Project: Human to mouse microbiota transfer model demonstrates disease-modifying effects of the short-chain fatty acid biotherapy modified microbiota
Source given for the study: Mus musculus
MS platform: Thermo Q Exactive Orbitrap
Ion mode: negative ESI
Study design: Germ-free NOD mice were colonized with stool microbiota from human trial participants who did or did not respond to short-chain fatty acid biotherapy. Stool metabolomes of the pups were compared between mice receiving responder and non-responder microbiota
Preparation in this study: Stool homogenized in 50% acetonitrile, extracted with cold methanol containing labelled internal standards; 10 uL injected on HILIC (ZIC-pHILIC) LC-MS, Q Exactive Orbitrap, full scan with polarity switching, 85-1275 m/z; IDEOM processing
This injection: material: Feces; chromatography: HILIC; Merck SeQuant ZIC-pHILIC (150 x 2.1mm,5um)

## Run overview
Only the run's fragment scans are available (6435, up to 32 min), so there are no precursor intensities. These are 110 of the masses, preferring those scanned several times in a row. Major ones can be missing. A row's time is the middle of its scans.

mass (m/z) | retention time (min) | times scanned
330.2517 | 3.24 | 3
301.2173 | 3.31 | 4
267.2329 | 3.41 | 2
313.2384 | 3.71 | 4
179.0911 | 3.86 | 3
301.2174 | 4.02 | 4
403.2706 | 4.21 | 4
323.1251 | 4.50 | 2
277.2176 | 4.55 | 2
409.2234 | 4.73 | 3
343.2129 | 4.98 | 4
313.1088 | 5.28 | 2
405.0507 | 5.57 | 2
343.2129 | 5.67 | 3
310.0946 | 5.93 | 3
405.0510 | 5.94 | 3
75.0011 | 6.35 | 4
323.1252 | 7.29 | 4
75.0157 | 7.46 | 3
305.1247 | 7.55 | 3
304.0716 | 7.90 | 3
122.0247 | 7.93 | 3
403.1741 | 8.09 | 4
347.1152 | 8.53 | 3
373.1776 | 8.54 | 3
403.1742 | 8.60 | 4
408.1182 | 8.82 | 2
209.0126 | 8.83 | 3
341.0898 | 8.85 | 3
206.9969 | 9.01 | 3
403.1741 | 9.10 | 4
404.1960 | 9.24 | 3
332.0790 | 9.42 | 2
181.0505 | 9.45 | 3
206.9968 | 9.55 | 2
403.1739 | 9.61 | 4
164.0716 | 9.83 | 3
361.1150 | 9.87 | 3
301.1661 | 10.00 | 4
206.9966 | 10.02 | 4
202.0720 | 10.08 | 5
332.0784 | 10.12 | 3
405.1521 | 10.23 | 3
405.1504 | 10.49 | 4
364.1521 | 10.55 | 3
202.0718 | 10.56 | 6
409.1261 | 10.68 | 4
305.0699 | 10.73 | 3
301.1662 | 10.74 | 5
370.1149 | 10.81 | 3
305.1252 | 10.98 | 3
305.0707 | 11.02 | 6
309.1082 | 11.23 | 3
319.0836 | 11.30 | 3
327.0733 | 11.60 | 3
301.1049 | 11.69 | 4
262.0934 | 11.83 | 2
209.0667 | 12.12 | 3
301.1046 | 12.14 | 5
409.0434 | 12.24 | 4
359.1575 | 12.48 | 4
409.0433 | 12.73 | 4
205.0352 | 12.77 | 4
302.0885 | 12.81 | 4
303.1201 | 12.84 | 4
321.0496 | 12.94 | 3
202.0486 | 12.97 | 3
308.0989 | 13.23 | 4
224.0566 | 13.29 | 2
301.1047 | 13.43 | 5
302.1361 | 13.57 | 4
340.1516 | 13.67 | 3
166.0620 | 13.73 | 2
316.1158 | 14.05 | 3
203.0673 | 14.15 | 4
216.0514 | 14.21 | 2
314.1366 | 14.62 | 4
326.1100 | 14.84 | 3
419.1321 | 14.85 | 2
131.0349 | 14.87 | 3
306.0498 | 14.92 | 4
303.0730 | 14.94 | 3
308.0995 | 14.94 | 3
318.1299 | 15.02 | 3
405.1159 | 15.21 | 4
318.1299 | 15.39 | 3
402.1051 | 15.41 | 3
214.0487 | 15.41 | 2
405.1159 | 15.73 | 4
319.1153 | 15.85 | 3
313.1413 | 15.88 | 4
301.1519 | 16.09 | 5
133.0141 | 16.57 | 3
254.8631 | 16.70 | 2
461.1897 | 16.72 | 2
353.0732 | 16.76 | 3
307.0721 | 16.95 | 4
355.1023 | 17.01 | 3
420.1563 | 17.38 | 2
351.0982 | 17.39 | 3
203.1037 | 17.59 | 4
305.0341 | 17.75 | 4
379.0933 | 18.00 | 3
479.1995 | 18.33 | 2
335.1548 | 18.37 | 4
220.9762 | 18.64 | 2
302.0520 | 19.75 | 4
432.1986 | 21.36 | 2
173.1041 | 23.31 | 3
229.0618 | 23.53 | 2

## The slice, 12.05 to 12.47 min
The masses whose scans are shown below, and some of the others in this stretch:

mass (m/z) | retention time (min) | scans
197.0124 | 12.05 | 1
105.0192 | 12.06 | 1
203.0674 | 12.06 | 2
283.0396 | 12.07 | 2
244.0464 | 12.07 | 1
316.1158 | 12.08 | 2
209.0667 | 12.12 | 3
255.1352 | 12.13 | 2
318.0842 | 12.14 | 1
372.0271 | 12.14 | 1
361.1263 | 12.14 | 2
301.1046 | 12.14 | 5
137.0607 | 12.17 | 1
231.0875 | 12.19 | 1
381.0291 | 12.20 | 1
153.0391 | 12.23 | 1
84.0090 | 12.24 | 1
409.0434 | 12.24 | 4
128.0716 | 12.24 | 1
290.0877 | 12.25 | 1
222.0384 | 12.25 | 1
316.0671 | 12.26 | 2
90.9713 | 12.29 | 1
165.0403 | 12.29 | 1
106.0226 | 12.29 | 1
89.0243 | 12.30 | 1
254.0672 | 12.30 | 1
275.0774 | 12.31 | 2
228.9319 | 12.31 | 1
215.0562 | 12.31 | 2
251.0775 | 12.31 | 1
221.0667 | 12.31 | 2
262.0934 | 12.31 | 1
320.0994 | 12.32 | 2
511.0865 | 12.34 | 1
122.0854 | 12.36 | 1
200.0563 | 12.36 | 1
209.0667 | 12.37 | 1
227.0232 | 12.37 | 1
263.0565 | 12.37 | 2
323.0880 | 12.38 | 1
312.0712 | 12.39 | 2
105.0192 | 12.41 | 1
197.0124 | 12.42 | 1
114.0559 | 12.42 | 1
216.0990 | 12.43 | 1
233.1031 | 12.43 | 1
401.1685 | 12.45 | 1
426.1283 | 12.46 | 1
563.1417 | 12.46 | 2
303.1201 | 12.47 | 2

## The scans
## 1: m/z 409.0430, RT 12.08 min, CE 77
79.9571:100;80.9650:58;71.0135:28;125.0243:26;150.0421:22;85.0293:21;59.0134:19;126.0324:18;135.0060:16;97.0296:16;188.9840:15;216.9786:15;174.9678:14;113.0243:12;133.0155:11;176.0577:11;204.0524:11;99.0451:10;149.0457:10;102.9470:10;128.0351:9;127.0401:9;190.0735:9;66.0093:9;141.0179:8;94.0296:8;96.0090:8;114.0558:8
C12H18NaO12S-; most likely C12H20O12S as [M+Na-2H]-. No structure assigned. This ion alone may not settle the call.
Annotated peaks: 216.9786: C5H6NaO6S-; 188.9840: C4H6NaO5S-; 174.9678: C3H4NaO5S-; 149.0457: C5H9O5-; 135.0060: C5H4NaO3-; 127.0401: C6H7O3-; 126.0324: C6H6O3-•; 125.0243: C6H5O3-; 113.0243: C5H5O3-; 102.9470: NaO3S-; 99.0451: C5H7O2-; 97.0296: C5H5O2-; 85.0293: C4H5O2-; 80.9650: HO3S-; 71.0135: C3H3O2-; 59.0134: C2H3O2-

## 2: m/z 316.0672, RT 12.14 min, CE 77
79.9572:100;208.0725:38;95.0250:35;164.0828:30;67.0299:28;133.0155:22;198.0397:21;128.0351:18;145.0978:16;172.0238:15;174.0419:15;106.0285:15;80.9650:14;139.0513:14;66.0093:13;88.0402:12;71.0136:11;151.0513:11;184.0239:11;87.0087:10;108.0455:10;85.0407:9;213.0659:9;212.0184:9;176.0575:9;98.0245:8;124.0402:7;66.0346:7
By mass alone: 174.0419 C7H4N5O-, 139.0513 C6H7N2O2-, 128.0351 C5H6NO3-, 124.0402 C6H6NO2-, 108.0455 C6H6NO-, 98.0245 C4H4NO2-, 95.0250 C4H3N2O-, 88.0402 C3H6NO2-, 87.0087 C3H3O3-, 85.0407 C3H5N2O-, 71.0136 C3H3O2-, 67.0299 C3H3N2-, 66.0346 C4H4N-. The spectrum may be mixed.

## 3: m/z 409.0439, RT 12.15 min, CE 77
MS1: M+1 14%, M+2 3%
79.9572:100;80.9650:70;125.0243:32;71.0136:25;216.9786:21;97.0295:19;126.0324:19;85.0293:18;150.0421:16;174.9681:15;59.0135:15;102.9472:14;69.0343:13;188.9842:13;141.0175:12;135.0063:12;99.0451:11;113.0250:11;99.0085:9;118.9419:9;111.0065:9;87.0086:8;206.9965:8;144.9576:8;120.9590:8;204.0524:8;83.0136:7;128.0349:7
Ion formula probably C12H18NaO12S-. This ion alone may not settle the call.
Annotated peaks: 216.9786: C5H6NaO6S-; 206.9965: C6H7O6S-; 188.9842: C4H6NaO5S-; 174.9681: C3H4NaO5S-; 144.9576: C2H2NaO4S-; 141.0175: C4H6NaO4-; 135.0063: C5H4NaO3-; 126.0324: C6H6O3-•; 125.0243: C6H5O3-; 120.9590: C2HO4S-; 113.0250: C5H5O3-; 111.0065: C3H4NaO3-; 102.9472: NaO3S-; 99.0451: C5H7O2-; 99.0085: C4H3O3-; 97.0295: C5H5O2-; 87.0086: C3H3O3-; 85.0293: C4H5O2-; 83.0136: C4H3O2-; 80.9650: HO3S-; 71.0136: C3H3O2-; 69.0343: C4H5O-; 59.0135: C2H3O2-

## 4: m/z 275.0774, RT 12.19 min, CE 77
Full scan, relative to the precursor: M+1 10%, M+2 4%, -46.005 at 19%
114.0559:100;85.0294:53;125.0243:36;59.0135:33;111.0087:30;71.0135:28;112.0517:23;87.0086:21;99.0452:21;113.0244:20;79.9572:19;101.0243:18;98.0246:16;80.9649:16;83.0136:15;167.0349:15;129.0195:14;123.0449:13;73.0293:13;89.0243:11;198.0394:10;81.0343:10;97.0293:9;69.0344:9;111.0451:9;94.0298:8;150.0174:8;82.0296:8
Ion formula probably C11H15O8-. This ion alone may not settle the call.
Annotated peaks: 167.0349: C8H7O4-; 129.0195: C5H5O4-; 125.0243: C6H5O3-; 123.0449: C7H7O2-; 113.0244: C5H5O3-; 111.0451: C6H7O2-; 111.0087: C5H3O3-; 101.0243: C4H5O3-; 99.0452: C5H7O2-; 97.0293: C5H5O2-; 89.0243: C3H5O3-; 87.0086: C3H3O3-; 85.0294: C4H5O2-; 83.0136: C4H3O2-; 81.0343: C5H5O-; 73.0293: C3H5O2-; 71.0135: C3H3O2-; 69.0344: C4H5O-; 59.0135: C2H3O2-

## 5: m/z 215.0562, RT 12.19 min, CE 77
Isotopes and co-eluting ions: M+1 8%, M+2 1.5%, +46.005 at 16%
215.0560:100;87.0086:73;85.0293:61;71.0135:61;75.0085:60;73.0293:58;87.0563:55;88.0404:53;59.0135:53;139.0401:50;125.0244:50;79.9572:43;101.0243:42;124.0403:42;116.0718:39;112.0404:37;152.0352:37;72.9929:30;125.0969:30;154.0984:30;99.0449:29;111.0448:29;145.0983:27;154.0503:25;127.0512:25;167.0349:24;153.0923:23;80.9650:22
Ion formula C9H11O6-; adduct and structure open.
Annotated peaks: 215.0560: C9H11O6- precursor; 167.0349: C8H7O4- loss of CH4O2; 139.0401: C7H7O3- loss of C2H4O3; 125.0244: C6H5O3- loss of C3H6O3; 111.0448: C6H7O2-; 101.0243: C4H5O3-; 99.0449: C5H7O2-; 87.0086: C3H3O3-; 85.0293: C4H5O2-; 75.0085: C2H3O3-; 73.0293: C3H5O2-; 72.9929: C2HO3-; 71.0135: C3H3O2-; 59.0135: C2H3O2-

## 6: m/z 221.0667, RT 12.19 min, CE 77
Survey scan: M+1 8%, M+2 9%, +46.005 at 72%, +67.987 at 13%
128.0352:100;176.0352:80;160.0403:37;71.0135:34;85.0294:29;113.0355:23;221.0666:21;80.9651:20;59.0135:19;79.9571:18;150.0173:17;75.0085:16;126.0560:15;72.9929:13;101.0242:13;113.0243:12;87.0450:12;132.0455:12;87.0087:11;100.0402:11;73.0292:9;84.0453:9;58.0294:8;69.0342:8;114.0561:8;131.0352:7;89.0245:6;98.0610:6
Ion formula probably C8H13O7-. This spectrum alone may not be enough to confirm it. Some main peaks are unassigned, so the spectrum may be mixed.

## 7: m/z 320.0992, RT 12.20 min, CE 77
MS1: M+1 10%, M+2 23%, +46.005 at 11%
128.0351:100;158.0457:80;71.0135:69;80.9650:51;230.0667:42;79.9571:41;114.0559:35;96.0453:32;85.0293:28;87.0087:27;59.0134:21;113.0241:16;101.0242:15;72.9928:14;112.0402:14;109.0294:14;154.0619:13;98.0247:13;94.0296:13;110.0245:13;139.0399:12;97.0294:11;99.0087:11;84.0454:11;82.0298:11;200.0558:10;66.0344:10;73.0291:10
Candidate ion formulas, none certain: C13H22NO4S2- 0.75; C12H18NO9- 0.23. The first would be C13H23NO4S2 as [M-H]-. Assuming C13H22NO4S2-: fragments: 230.0667 C10H16NOS2-, 158.0457 C6H8NO4-, 139.0399 C7H7O3-, 128.0351 C5H6NO3-, 114.0559 C5H8NO2-, 113.0241 C5H5O3-, 112.0402 C5H6NO2-, 110.0245 C5H4NO2-, 109.0294 C6H5O2-, 101.0242 C4H5O3-, 99.0087 C4H3O3-, 98.0247 C4H4NO2-, 97.0294 C5H5O2-, 96.0453 C5H6NO-, 94.0296 C5H4NO-, 87.0087 C3H3O3-, 85.0293 C4H5O2-, 84.0454 C4H6NO-, 82.0298 C4H4NO-, 80.9650 HO3S-, 73.0291 C3H5O2-, 72.9928 C2HO3-, 71.0135 C3H3O2-, 66.0344 C4H4N-, 59.0134 C2H3O2-.

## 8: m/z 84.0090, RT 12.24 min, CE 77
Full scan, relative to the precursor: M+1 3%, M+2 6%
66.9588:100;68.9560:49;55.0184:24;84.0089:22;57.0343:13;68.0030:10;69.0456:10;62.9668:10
No confident match or formula.

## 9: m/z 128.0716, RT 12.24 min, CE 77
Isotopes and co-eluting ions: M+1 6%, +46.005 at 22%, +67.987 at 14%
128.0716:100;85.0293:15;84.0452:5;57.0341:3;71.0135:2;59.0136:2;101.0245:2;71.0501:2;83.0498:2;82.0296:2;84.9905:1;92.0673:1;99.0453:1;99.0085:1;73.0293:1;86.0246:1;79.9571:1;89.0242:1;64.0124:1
C6H10NO2-; most likely C6H11NO2 as [M-H]-. No structure assigned.
Annotated peaks: 128.0716: C6H10NO2- precursor; 99.0453: C5H7O2- loss of CH3N; 86.0246: C3H4NO2- loss of C3H6; 85.0293: C4H5O2- loss of C2H5N; 84.0452: C4H6NO- loss of C2H4O; 83.0498: C5H7O- loss of CH3NO; 82.0296: C4H4NO- loss of C2H6O; 73.0293: C3H5O2- loss of C3H5N; 71.0501: C4H7O- loss of C2H3NO; 71.0135: C3H3O2- loss of C3H7N; 59.0136: C2H3O2- loss of C4H7N; 57.0341: C3H5O- loss of C3H5NO

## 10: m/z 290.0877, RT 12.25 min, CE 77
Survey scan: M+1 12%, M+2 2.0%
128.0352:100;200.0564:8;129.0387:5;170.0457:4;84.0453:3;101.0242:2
C11H16NO8-; most likely C11H17NO8 as [M-H]-. No structure assigned. Class: Carboxylic acids and derivatives.
Annotated peaks: 200.0564: C8H10NO5- loss of C3H6O3; 128.0352: C5H6NO3-

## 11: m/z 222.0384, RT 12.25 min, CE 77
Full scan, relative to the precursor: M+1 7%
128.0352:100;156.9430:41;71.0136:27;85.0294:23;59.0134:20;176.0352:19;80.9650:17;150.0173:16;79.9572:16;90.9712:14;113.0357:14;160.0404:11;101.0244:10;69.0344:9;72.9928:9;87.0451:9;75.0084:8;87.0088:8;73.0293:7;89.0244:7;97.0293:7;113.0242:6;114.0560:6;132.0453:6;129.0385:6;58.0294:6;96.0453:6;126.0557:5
By mass alone: 128.0352 C5H6NO3-, 126.0557 C6H8NO2-, 114.0560 C5H8NO2-, 113.0357 C4H5N2O2-, 113.0242 C5H5O3-, 101.0244 C4H5O3-, 97.0293 C5H5O2-, 96.0453 C5H6NO-, 89.0244 C3H5O3-, 87.0451 C4H7O2-, 87.0088 C3H3O3-, 85.0294 C4H5O2-, 75.0084 C2H3O3-, 73.0293 C3H5O2-, 72.9928 C2HO3-, 71.0136 C3H3O2-, 69.0344 C4H5O-, 59.0134 C2H3O2-, 58.0294 C2H4NO-.

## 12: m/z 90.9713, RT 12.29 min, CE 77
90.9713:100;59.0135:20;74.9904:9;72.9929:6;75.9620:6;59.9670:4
No annotation.

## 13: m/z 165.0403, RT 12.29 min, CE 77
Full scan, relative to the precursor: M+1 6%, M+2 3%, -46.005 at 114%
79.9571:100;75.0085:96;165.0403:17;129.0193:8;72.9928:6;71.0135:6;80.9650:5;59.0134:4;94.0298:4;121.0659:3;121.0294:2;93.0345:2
Ion formula C5H9O6-; adduct and structure open.

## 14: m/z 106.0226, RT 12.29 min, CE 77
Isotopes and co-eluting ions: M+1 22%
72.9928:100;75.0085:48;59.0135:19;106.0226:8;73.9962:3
Not annotated.

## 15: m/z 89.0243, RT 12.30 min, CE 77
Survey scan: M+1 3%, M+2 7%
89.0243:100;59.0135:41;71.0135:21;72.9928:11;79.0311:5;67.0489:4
Ion formula C3H5O3-; adduct and structure open. Class: Organooxygen compounds.
Annotated peaks: 89.0243: C3H5O3- precursor; 72.9928: C2HO3- loss of CH4; 71.0135: C3H3O2- loss of H2O; 59.0135: C2H3O2- loss of CH2O

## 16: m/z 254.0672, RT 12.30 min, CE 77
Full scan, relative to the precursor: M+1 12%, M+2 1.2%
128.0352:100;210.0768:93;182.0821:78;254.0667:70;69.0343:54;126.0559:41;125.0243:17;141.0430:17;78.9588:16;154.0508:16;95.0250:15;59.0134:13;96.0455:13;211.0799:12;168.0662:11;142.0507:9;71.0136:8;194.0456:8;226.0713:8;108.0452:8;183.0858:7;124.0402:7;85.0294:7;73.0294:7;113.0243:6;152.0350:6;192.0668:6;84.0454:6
C11H12NO6-; most likely C11H13NO6 as [M-H]-. No structure assigned.
Annotated peaks: 254.0667: C11H12NO6- precursor; 226.0713: C10H12NO5- loss of CO; 210.0768: C10H12NO4- loss of CO2; 194.0456: C9H8NO4- loss of C2H4O2; 192.0668: C10H10NO3- loss of CH2O3; 182.0821: C9H12NO3- loss of C2O3; 168.0662: C8H10NO3- loss of C3H2O3; 154.0508: C7H8NO3-; 152.0350: C7H6NO3-; 142.0507: C6H8NO3-; 141.0430: C6H7NO3-•; 128.0352: C5H6NO3-; 126.0559: C6H8NO2-; 125.0243: C6H5O3-; 124.0402: C6H6NO2-; 113.0243: C5H5O3-; 108.0452: C6H6NO-; 96.0455: C5H6NO-; 85.0294: C4H5O2-; 84.0454: C4H6NO-; 73.0294: C3H5O2-; 71.0136: C3H3O2-; 69.0343: C4H5O-; 59.0134: C2H3O2-

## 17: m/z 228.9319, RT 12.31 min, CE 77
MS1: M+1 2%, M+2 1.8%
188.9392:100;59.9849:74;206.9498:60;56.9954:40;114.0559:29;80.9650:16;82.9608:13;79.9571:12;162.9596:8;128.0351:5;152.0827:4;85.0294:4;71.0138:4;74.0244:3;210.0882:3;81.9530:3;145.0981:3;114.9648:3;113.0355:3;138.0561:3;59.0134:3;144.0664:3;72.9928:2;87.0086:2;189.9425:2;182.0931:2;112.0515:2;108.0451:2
Unassigned.

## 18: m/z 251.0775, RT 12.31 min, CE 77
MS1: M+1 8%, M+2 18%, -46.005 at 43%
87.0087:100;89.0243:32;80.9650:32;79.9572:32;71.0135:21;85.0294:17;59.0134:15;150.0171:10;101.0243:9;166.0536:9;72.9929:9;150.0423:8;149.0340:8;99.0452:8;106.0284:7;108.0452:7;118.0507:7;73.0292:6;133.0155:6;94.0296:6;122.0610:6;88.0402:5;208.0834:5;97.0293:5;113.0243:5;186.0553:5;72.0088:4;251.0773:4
Ion formula C9H15O8-; adduct and structure open.
Annotated peaks: 251.0773: C9H15O8- precursor; 113.0243: C5H5O3-; 101.0243: C4H5O3-; 99.0452: C5H7O2-; 97.0293: C5H5O2-; 89.0243: C3H5O3-; 87.0087: C3H3O3-; 85.0294: C4H5O2-; 73.0292: C3H5O2-; 72.9929: C2HO3-; 71.0135: C3H3O2-; 59.0134: C2H3O2-

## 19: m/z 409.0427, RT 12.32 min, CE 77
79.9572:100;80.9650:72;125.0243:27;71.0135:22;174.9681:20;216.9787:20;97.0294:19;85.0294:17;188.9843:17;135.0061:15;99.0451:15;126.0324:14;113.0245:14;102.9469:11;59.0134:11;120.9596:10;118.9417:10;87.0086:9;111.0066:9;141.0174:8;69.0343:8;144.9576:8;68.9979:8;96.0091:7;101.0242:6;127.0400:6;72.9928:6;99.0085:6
C12H18NaO12S-; most likely C12H20O12S as [M+Na-2H]-. No structure assigned. This ion alone may not settle the call.
Annotated peaks: 216.9787: C5H6NaO6S-; 188.9843: C4H6NaO5S-; 174.9681: C3H4NaO5S-; 144.9576: C2H2NaO4S-; 141.0174: C4H6NaO4-; 135.0061: C5H4NaO3-; 127.0400: C6H7O3-; 126.0324: C6H6O3-•; 125.0243: C6H5O3-; 120.9596: C2HO4S-; 113.0245: C5H5O3-; 111.0066: C3H4NaO3-; 102.9469: NaO3S-; 101.0242: C4H5O3-; 99.0451: C5H7O2-; 99.0085: C4H3O3-; 97.0294: C5H5O2-; 87.0086: C3H3O3-; 85.0294: C4H5O2-; 80.9650: HO3S-; 72.9928: C2HO3-; 71.0135: C3H3O2-; 69.0343: C4H5O-; 68.9979: C3HO2-; 59.0134: C2H3O2-

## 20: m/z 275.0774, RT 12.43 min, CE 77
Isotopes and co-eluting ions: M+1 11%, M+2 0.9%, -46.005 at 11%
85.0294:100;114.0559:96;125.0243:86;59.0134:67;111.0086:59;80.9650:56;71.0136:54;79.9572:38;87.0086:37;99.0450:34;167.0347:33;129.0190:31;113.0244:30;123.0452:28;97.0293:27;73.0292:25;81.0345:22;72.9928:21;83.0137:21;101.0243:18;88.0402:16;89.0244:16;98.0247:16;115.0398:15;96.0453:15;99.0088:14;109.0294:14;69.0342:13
Ion formula probably C11H15O8-. This ion alone may not settle the call.
Annotated peaks: 167.0347: C8H7O4-; 129.0190: C5H5O4-; 125.0243: C6H5O3-; 123.0452: C7H7O2-; 115.0398: C5H7O3-; 113.0244: C5H5O3-; 111.0086: C5H3O3-; 109.0294: C6H5O2-; 101.0243: C4H5O3-; 99.0450: C5H7O2-; 99.0088: C4H3O3-; 97.0293: C5H5O2-; 89.0244: C3H5O3-; 87.0086: C3H3O3-; 85.0294: C4H5O2-; 83.0137: C4H3O2-; 81.0345: C5H5O-; 73.0292: C3H5O2-; 72.9928: C2HO3-; 71.0136: C3H3O2-; 69.0342: C4H5O-; 59.0134: C2H3O2-

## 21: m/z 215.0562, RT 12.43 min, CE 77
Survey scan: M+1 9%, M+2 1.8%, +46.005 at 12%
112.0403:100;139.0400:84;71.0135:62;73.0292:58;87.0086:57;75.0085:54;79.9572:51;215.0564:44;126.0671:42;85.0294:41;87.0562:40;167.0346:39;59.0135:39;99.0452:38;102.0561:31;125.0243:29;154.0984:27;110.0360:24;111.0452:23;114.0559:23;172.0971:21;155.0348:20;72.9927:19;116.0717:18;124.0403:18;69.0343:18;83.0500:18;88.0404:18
Ion formula C9H11O6-; adduct and structure open.
Annotated peaks: 215.0564: C9H11O6- precursor; 167.0346: C8H7O4- loss of CH4O2; 155.0348: C7H7O4- loss of C2H4O2; 139.0400: C7H7O3- loss of C2H4O3; 125.0243: C6H5O3- loss of C3H6O3; 111.0452: C6H7O2-; 99.0452: C5H7O2-; 87.0086: C3H3O3-; 85.0294: C4H5O2-; 83.0500: C5H7O-; 75.0085: C2H3O3-; 73.0292: C3H5O2-; 72.9927: C2HO3-; 71.0135: C3H3O2-; 69.0343: C4H5O-; 59.0135: C2H3O2-

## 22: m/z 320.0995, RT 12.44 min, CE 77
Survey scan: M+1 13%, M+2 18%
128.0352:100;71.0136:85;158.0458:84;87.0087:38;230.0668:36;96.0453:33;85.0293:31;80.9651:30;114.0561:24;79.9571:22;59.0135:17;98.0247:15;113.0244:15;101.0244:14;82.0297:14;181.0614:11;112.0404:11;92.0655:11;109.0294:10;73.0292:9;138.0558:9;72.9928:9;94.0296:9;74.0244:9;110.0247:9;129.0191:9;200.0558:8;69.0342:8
Candidate ion formulas, none certain: C13H22NO4S2- 0.71; C12H18NO9- 0.16. The first would be C13H23NO4S2 as [M-H]-. Assuming C13H22NO4S2-: assigned product ions: 230.0668 C10H16NOS2-, 158.0458 C6H8NO4-, 138.0558 C7H8NO2-, 129.0191 C5H5O4-, 128.0352 C5H6NO3-, 114.0561 C5H8NO2-, 113.0244 C5H5O3-, 112.0404 C5H6NO2-, 110.0247 C5H4NO2-, 109.0294 C6H5O2-, 101.0244 C4H5O3-, 98.0247 C4H4NO2-, 96.0453 C5H6NO-, 94.0296 C5H4NO-, 87.0087 C3H3O3-, 85.0293 C4H5O2-, 82.0297 C4H4NO-, 80.9651 HO3S-, 74.0244 C2H4NO2-, 73.0292 C3H5O2-, 72.9928 C2HO3-, 71.0136 C3H3O2-, 69.0342 C4H5O-, 59.0135 C2H3O2-.

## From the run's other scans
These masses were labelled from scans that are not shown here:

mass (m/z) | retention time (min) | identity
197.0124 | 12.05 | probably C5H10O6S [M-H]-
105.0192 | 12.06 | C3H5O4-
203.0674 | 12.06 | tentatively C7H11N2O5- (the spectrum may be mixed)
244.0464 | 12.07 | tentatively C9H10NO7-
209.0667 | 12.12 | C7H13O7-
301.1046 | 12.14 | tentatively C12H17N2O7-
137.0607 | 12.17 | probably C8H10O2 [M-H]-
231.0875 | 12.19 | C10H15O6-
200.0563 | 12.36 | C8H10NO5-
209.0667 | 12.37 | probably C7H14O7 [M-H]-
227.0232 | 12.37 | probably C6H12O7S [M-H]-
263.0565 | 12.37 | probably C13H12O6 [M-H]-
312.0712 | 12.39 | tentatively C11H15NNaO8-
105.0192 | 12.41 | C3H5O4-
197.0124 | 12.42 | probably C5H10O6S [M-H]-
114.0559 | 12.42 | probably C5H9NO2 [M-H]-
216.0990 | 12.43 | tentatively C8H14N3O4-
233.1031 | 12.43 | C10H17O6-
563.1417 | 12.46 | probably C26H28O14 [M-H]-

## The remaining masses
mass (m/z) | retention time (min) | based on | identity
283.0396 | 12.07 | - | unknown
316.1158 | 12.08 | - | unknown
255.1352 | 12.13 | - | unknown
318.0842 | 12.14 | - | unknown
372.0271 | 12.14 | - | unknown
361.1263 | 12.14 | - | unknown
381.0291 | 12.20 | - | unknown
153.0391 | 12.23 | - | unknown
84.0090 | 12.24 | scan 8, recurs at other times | unknown (perhaps background, or a peak's tail)
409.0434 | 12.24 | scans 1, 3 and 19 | probably C12H20O12S [M+Na-2H]-
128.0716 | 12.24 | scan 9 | probably C6H11NO2 [M-H]-
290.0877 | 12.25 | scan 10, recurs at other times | probably C11H17NO8 [M-H]- (perhaps background, or a peak's tail)
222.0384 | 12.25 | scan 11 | unknown
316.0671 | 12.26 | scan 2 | unknown
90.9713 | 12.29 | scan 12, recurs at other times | unknown (perhaps background, or a peak's tail)
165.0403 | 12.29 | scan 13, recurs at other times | probably C5H9O6- (perhaps background, or a peak's tail)
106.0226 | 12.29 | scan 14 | unknown
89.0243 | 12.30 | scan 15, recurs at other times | C3H5O3- (perhaps background, or a peak's tail)
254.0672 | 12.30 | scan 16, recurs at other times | probably C11H13NO6 [M-H]- (perhaps background, or a peak's tail)
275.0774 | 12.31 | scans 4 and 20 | tentatively C11H15O8-
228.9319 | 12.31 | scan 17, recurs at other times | unknown (perhaps background, or a peak's tail)
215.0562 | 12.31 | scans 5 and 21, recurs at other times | C9H11O6- (perhaps background, or a peak's tail)
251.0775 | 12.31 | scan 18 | C9H15O8-
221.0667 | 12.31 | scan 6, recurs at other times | tentatively C8H13O7- (the spectrum may be mixed) (perhaps background, or a peak's tail)
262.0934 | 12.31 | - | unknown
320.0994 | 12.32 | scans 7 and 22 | unknown
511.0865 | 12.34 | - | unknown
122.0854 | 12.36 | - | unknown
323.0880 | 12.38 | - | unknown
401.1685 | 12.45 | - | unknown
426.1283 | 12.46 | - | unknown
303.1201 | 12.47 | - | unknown